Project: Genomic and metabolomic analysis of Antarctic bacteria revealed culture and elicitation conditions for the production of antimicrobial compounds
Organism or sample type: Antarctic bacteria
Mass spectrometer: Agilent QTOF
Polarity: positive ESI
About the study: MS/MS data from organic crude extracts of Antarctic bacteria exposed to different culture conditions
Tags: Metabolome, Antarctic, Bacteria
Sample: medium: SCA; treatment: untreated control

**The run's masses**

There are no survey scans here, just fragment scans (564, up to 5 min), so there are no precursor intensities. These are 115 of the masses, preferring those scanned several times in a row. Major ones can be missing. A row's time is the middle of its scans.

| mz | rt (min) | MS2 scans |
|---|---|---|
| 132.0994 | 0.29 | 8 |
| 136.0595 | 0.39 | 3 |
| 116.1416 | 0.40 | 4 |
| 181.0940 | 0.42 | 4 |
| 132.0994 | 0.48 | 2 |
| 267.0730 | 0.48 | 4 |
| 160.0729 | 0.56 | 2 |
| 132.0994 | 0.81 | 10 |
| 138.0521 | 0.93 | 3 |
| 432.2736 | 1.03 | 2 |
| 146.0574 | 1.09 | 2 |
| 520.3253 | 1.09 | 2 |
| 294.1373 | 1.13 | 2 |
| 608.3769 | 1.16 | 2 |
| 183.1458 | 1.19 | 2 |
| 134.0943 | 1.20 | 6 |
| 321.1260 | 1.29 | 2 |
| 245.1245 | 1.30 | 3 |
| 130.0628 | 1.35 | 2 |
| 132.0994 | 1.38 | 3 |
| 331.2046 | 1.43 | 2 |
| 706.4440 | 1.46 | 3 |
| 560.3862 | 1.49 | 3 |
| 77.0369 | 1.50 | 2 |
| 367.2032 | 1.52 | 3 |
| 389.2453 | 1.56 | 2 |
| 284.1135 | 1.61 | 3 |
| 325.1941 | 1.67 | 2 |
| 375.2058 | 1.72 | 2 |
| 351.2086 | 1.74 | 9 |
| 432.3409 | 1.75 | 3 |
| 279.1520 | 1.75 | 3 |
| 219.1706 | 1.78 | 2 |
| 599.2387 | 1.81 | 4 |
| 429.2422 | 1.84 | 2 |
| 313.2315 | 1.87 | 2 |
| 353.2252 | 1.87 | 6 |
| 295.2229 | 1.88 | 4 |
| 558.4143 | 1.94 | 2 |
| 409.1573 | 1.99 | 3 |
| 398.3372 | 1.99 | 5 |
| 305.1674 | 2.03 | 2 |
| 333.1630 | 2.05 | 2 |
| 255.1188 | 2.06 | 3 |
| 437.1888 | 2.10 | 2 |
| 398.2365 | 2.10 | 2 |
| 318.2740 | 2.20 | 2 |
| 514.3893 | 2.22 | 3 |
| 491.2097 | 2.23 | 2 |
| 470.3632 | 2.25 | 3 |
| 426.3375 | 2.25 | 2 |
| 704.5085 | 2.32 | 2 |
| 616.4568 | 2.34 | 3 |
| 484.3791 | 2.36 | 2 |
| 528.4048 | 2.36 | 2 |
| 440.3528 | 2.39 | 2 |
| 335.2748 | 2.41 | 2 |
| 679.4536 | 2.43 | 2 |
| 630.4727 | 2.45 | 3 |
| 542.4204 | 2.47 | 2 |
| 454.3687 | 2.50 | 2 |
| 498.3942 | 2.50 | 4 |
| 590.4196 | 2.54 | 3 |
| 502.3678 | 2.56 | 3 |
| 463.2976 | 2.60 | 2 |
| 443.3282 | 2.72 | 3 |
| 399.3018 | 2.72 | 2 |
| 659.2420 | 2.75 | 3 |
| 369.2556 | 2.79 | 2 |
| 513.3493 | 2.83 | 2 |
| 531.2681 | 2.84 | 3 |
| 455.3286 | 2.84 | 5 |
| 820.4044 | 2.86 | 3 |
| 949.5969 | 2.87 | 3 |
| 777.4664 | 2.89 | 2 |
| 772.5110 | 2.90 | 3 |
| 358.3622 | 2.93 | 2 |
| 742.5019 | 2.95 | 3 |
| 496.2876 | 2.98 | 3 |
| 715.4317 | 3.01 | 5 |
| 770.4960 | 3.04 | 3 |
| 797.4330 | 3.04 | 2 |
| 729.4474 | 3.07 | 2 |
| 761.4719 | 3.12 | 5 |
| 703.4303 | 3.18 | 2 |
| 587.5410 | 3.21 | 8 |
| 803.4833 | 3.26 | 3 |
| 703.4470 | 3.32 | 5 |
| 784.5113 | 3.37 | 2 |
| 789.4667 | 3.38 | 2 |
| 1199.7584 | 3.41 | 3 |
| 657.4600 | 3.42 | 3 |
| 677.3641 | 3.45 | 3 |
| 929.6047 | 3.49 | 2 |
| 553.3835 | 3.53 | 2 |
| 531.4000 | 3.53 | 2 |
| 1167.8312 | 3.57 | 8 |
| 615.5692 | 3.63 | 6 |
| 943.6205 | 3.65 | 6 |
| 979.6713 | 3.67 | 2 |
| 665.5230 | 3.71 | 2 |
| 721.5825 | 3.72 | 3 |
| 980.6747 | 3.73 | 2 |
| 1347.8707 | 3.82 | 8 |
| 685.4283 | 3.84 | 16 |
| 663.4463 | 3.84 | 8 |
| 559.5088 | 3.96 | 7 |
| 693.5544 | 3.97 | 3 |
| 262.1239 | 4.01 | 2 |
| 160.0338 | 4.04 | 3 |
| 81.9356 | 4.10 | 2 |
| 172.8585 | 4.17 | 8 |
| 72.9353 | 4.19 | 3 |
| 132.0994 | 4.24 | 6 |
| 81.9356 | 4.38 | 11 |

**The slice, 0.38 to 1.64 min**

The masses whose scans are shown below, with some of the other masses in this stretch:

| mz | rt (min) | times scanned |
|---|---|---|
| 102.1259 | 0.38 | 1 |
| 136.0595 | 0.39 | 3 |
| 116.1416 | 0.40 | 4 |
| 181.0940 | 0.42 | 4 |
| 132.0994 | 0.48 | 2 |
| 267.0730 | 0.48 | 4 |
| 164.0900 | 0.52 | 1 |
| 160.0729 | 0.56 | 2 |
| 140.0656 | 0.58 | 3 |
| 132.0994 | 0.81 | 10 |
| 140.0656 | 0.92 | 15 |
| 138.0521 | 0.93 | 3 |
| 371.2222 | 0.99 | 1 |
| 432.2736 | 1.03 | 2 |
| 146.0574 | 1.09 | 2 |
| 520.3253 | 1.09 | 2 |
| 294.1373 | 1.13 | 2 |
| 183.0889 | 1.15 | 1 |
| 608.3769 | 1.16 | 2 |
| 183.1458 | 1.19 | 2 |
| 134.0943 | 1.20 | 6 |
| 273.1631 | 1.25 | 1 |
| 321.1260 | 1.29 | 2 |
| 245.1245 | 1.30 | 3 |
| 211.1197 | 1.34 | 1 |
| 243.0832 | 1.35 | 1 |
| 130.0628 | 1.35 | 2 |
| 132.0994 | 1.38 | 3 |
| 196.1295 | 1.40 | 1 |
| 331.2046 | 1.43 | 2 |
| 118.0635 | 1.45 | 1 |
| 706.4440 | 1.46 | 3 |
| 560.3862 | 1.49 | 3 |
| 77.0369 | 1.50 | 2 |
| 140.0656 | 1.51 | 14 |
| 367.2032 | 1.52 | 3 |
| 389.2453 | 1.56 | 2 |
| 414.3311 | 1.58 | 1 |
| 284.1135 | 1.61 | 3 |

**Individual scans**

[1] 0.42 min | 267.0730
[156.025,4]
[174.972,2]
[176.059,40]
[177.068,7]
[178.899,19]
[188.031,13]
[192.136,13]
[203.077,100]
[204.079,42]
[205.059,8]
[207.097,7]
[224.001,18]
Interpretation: Tentative formulas, best first: C8H16N2O6P+, score 0.16.

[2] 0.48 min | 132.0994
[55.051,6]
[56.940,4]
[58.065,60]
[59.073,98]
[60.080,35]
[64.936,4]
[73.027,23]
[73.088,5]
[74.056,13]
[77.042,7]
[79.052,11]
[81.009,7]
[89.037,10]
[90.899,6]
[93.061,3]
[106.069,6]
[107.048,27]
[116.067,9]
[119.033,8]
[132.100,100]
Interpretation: Precursor loses C3H9N to 73.027. Fragments with one fitting formula: 73.027 C3H5O2+, 60.080 C3H10N+, 58.065 C3H8N+.

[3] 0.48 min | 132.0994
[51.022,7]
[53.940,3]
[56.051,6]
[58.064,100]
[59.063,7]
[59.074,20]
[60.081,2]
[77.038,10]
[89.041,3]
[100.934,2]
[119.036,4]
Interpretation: Fragments with one fitting formula: 58.064 C3H8N+.

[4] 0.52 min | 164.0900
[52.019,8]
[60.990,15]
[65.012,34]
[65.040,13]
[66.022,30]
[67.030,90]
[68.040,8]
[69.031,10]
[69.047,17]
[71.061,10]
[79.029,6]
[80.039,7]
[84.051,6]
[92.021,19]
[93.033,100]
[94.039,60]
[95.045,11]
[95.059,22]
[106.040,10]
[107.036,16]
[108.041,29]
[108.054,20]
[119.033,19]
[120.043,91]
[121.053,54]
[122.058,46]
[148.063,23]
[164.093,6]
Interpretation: Ion formula probably C6H14NO4+. May be an in-source fragment. Estimated probability 0.71.

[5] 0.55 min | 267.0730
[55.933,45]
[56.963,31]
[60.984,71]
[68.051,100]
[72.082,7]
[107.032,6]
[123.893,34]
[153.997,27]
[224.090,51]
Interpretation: Fragments with one fitting formula: 107.032 C3H7O4+, 72.082 C4H10N+.

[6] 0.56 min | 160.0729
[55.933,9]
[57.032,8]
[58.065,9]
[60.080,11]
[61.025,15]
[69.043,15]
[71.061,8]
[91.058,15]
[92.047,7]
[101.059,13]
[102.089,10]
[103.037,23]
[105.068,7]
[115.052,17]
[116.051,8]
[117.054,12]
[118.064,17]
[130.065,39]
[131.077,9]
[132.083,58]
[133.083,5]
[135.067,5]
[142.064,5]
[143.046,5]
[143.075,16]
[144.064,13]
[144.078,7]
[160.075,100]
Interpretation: Precursor loses CH3NO to 115.052. Fragments with one fitting formula: 117.054 C5H9O3+, 71.061 C3H7N2+, 58.065 C3H8N+, 57.032 C3H5O+.

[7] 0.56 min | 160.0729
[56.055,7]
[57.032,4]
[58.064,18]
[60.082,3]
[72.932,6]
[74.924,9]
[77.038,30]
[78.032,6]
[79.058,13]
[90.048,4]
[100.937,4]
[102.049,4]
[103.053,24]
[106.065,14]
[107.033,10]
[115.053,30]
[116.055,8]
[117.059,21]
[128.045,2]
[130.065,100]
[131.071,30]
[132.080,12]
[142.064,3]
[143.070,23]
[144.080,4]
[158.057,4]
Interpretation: Ion formula probably C8H11NNaO+. This scan alone may not settle the call.

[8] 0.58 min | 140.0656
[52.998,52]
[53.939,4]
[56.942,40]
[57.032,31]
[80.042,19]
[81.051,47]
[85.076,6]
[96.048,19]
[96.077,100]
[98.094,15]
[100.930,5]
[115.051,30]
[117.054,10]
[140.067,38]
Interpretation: Fragments with one fitting formula: 57.032 C3H5O+.

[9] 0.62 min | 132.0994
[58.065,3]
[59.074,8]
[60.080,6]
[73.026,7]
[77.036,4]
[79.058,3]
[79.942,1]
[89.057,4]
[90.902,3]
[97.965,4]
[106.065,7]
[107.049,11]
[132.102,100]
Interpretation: Precursor loses C3H9N to 73.026. Fragments with one fitting formula: 60.080 C3H10N+, 58.065 C3H8N+.

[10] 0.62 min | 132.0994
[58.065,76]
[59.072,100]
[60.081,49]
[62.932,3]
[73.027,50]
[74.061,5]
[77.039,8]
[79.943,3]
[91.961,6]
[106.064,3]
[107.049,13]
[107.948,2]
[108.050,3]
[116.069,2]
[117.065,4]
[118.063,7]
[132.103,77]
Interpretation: Precursor loses C3H9N to 73.027. Fragments with one fitting formula: 73.027 C3H5O2+, 60.081 C3H10N+, 58.065 C3H8N+.

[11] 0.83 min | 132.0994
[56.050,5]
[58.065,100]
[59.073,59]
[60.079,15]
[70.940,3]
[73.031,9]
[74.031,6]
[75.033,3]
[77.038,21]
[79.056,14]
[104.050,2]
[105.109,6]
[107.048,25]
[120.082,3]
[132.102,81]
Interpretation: Fragments with one fitting formula: 60.079 C3H10N+, 58.065 C3H8N+.

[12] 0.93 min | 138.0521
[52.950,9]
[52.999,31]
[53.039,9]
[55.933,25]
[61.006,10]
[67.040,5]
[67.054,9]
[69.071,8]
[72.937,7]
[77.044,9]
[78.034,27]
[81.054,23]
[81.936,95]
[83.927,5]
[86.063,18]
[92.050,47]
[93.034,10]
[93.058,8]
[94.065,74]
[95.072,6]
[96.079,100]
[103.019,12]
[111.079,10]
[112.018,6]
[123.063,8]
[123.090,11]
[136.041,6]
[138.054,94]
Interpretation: Fragment formulas: 94.065 C6H8N+, 93.034 C6H5O+, 92.050 C6H6N+, 78.034 C5H4N+, 67.054 C5H7+, 53.039 C4H5+. Composition C7H8NO2+; not identified further. Some main peaks are unassigned, so the spectrum may be mixed.

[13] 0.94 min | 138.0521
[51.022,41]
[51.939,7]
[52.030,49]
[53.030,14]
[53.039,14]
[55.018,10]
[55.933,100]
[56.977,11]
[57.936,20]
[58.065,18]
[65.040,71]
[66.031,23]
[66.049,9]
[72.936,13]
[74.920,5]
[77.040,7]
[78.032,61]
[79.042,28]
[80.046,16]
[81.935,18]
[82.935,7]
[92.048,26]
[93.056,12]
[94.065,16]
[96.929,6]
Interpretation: Precursor loses C2H4O2 to 78.032. Fragments with one fitting formula: 65.040 C5H5+, 58.065 C3H8N+, 55.018 C3H3O+, 53.039 C4H5+.

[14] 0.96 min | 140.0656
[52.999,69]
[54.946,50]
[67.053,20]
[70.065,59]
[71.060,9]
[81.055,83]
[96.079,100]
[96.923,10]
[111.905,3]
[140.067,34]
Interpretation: Fragments with one fitting formula: 71.060 C3H7N2+.

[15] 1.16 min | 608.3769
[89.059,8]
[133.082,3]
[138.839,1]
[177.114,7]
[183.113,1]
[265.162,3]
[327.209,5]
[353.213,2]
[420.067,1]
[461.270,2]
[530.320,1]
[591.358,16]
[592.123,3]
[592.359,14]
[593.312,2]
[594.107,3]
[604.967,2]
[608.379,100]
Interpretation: Composition C26H58NO14+; not identified further. This scan alone may not settle the call. Estimated probability 0.93.

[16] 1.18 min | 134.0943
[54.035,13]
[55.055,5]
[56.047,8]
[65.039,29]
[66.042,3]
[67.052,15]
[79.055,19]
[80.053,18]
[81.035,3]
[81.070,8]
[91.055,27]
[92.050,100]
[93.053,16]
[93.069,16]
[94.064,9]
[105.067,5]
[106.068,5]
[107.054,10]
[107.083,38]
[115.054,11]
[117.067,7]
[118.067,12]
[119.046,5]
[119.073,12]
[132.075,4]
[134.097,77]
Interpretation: Fragment formulas: 92.050 C6H6N+, 65.039 C5H5+. Ion C9H12N+, likely [M+H]+ of C9H11N; structure open. Estimated probability 0.84.

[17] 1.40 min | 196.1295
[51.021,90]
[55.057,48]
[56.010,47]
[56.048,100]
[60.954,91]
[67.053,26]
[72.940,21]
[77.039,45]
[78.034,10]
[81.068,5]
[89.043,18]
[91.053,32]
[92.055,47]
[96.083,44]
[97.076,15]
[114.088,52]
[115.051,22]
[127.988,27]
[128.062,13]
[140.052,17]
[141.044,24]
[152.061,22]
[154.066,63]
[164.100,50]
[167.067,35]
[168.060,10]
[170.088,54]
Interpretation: Fragments with one fitting formula: 56.048 C3H6N+.

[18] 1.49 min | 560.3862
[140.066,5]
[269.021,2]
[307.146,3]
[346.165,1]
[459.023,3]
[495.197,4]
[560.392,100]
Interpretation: Ion formula probably C33H54NO6+. This scan alone may not settle the call.

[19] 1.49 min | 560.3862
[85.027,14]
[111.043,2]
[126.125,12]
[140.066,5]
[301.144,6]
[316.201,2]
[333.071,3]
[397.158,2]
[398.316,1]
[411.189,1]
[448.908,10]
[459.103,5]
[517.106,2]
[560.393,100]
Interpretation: Ion formula probably C33H54NO6+. This scan alone may not settle the call.

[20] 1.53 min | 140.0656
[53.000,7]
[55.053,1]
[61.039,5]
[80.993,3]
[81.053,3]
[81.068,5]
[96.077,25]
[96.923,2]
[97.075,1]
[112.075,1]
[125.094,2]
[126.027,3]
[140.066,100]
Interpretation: Precursor loses CO2 to 96.077, C3H9N to 80.993. Fragments with one fitting formula: 55.053 C4H7+.

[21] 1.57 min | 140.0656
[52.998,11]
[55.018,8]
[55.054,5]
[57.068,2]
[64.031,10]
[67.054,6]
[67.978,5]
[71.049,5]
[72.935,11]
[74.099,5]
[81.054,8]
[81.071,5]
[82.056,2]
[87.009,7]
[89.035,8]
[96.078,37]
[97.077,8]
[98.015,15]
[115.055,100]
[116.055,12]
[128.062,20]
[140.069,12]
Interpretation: Fragments with one fitting formula: 67.054 C5H7+.

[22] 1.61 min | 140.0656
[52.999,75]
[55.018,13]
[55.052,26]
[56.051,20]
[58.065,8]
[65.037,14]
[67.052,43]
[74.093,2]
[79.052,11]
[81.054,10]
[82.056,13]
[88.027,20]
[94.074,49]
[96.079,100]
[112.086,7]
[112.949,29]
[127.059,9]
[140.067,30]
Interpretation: Unknown.

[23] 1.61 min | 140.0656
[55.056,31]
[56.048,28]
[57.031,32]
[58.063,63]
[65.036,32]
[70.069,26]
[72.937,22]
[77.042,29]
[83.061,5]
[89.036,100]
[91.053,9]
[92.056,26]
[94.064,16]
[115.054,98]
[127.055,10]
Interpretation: Fragments with one fitting formula: 56.048 C3H6N+.

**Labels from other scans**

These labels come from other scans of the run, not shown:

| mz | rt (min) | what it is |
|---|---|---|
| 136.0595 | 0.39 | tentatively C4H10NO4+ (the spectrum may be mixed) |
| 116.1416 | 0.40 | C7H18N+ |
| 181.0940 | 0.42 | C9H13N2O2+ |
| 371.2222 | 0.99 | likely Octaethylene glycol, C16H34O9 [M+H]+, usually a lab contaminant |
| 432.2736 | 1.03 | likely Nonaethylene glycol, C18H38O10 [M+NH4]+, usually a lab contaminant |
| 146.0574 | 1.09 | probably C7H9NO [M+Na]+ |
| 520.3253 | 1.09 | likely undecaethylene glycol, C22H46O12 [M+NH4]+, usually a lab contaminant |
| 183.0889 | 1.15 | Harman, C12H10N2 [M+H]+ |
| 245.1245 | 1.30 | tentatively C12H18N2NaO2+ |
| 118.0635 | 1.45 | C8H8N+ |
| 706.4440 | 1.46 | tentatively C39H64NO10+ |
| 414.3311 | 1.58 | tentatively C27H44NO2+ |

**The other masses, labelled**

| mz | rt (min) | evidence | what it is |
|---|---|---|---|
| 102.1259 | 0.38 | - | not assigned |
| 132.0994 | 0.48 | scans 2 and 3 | not assigned |
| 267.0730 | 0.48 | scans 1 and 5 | not assigned |
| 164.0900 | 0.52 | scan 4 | tentatively C6H14NO4+ |
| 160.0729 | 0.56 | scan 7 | tentatively C8H11NNaO+ |
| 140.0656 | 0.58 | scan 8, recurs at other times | not assigned (perhaps background, or a peak's tail) |
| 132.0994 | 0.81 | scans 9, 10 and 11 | not assigned |
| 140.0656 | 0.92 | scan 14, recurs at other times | not assigned (perhaps background, or a peak's tail) |
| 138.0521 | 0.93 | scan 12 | probably C7H8NO2+ (the spectrum may be mixed) |
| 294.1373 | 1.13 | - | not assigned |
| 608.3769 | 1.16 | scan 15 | probably C26H58NO14+ |
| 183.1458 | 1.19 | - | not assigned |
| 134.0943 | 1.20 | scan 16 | probably C9H11N [M+H]+ |
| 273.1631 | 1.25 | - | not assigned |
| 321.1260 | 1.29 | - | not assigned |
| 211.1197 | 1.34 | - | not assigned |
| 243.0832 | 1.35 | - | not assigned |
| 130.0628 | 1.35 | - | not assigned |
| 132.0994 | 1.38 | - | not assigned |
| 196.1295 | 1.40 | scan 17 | not assigned |
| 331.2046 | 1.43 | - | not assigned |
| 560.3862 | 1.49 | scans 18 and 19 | tentatively C33H54NO6+ |
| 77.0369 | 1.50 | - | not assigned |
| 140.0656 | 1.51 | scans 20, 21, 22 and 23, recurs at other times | not assigned (perhaps background, or a peak's tail) |
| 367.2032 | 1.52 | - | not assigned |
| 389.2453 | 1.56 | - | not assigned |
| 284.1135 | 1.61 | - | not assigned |